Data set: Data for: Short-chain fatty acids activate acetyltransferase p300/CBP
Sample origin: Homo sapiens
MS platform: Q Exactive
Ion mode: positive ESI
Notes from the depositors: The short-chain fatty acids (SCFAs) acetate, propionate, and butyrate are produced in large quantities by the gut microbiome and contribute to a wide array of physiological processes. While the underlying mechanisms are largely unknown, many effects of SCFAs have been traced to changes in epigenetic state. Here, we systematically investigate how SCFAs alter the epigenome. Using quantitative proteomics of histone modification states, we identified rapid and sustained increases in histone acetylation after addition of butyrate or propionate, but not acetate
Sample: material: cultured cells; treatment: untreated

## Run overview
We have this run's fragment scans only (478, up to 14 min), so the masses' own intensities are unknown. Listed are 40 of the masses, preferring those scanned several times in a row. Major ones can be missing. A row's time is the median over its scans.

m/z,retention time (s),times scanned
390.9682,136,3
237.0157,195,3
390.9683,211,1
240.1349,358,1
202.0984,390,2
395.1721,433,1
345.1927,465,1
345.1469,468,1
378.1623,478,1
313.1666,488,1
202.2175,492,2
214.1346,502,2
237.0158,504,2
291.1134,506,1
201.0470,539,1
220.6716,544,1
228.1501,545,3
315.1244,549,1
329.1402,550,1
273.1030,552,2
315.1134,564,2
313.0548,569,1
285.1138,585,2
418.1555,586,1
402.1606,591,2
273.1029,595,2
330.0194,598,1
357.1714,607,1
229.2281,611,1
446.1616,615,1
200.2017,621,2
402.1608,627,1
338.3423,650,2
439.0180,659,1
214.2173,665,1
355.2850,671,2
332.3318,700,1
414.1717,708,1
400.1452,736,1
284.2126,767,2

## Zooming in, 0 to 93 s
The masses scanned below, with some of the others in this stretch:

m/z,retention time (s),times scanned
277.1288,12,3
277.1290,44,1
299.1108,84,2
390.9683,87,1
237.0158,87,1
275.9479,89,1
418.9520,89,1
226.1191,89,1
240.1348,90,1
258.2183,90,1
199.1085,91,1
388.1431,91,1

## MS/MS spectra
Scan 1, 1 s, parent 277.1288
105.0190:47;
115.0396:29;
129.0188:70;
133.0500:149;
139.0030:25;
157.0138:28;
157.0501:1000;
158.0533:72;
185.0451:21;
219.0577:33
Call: [M+H]+ of Triethyl citrate (C12H20O7); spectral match. CCOC(=O)CC(O)(CC(=O)OCC)C(=O)OCC.
Peaks:
105.0190 C3H5O4+ (loss of C9H16O3)
115.0396 C5H7O3+ (loss of C7H14O4)
129.0188 C5H5O4+ (loss of C7H16O3)
133.0500 C5H9O4+ (loss of C7H12O3)
157.0501 C7H9O4+ (loss of C5H12O3)

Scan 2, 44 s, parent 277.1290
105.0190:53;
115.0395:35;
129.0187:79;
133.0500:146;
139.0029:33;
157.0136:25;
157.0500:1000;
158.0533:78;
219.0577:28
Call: Level 2: Triethyl citrate | C12H20O7 | [M+H]+ | CCOC(=O)CC(O)(CC(=O)OCC)C(=O)OCC. Belongs to Carboxylic acids and derivatives.
Peaks:
105.0190 C3H5O4+ (loss of C9H16O3)
115.0395 C5H7O3+ (loss of C7H14O4)
129.0187 C5H5O4+ (loss of C7H16O3)
133.0500 C5H9O4+ (loss of C7H12O3)
157.0500 C7H9O4+ (loss of C5H12O3)

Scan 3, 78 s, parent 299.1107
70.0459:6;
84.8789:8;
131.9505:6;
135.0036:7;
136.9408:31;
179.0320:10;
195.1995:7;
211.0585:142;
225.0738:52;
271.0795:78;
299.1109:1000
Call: Best structure, with high confidence: Triethyl citrate, CCOC(=O)CC(O)(CC(=O)OCC)C(=O)OCC (C12H20O7, [M+Na]+). Estimated probability 0.91. Class: Carboxylic acids and derivatives.
Candidates for C12H20O7 [M+Na]+, with the chance of each:
0.91 Triethyl citrate, CCOC(=O)CC(O)(CC(=O)OCC)C(=O)OCC
0.09 other
Peaks:
179.0320 C7H8NaO4+ (loss of C5H12O3)
211.0585 C8H12NaO5+ (loss of C4H8O2)
225.0738 C9H14NaO5+ (loss of C3H6O2)
271.0795 C10H16NaO7+ (loss of C2H4)
299.1109 C12H20NaO7+ (precursor)

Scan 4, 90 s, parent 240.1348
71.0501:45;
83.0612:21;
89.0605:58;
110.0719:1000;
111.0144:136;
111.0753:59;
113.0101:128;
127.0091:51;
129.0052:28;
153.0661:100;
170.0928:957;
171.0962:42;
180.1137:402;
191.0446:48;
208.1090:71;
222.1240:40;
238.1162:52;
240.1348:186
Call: C11H18N3O3+; most likely C11H17N3O3 as [M+H]+. No structure assigned. Estimated probability 0.99. Class: Carboxylic acids and derivatives.
Candidates for C11H17N3O3 [M+H]+, with the chance of each:
0.51 methyl 2-(butanoylamino)-3-(1H-imidazol-5-yl)propanoate, CCCC(=O)NC(Cc1cnc[nH]1)C(=O)OC
0.49 other
Peaks:
71.0501 C4H7O+ (loss of C7H11N3O2)
110.0719 C5H8N3+ (loss of C6H10O3)
153.0661 C7H9N2O2+ (loss of C4H9NO)
170.0928 C7H12N3O2+ (loss of C4H6O)
180.1137 C9H14N3O+ (loss of C2H4O2)
208.1090 C10H14N3O2+ (loss of CH4O)
222.1240 C11H16N3O2+ (loss of H2O)
240.1348 C11H18N3O3+ (precursor)

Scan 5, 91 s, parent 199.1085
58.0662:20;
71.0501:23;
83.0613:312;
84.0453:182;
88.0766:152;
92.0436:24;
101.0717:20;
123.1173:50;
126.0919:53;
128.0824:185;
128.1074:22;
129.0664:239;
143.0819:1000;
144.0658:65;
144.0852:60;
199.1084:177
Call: The ion is C9H15N2O3+. Estimated probability 0.93.
Candidates, with the chance of each:
0.06 N-(2,6-dioxopiperidin-3-yl)butanamide, CCCC(=O)NC1CCC(=O)NC1=O as [M+H]+
0.06 butyrylglutamine, CCCC(=O)NC(CCC(N)=O)C(=O)O as [M+H-H2O]+
0.88 other
Peaks:
83.0613 C4H7N2+ (loss of C5H8O3)
84.0453 C4H6NO+ (loss of C5H9NO2)
88.0766 C4H10NO+ (loss of C5H5NO2)
126.0919 C7H12NO+ (loss of C2H3NO2)
129.0664 C5H9N2O2+ (loss of C4H6O)
143.0819 C6H11N2O2+ (loss of C3H4O)
144.0658 C6H10NO3+ (loss of C3H5N)
199.1084 C9H15N2O3+ (precursor)

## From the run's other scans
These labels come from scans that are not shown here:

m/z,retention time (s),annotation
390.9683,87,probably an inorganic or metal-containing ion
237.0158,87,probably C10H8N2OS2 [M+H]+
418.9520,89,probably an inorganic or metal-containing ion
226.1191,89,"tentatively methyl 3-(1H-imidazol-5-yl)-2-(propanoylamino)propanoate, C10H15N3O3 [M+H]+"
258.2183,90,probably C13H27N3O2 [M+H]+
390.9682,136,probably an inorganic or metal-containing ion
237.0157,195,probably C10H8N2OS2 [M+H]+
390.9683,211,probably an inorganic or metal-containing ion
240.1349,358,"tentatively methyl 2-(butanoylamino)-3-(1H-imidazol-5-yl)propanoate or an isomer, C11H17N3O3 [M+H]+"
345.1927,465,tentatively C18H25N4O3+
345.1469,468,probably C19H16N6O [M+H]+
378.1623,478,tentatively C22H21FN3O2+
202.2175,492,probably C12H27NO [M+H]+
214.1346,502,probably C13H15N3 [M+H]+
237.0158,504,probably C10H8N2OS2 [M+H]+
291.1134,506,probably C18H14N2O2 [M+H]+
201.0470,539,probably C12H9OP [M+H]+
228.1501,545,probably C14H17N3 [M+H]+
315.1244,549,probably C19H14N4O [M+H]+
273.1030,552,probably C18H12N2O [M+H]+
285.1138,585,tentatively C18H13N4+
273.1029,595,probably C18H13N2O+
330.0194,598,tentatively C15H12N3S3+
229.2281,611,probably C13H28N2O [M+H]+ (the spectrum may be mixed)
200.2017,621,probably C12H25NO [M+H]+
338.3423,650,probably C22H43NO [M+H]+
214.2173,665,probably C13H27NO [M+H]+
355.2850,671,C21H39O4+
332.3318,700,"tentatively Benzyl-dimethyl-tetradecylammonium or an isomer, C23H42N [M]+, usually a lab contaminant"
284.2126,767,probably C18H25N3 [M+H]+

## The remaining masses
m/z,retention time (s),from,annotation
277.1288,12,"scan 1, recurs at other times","putatively Triethyl citrate, C12H20O7 [M+H]+, usually a lab contaminant (perhaps background, or a peak's tail)"
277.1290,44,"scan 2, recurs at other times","putatively Triethyl citrate, C12H20O7 [M+H]+, usually a lab contaminant (perhaps background, or a peak's tail)"
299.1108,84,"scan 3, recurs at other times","Triethyl citrate, C12H20O7 [M+Na]+, usually a lab contaminant (perhaps background, or a peak's tail)"
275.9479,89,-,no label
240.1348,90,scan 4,probably C11H17N3O3 [M+H]+
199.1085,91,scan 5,C9H15N2O3+
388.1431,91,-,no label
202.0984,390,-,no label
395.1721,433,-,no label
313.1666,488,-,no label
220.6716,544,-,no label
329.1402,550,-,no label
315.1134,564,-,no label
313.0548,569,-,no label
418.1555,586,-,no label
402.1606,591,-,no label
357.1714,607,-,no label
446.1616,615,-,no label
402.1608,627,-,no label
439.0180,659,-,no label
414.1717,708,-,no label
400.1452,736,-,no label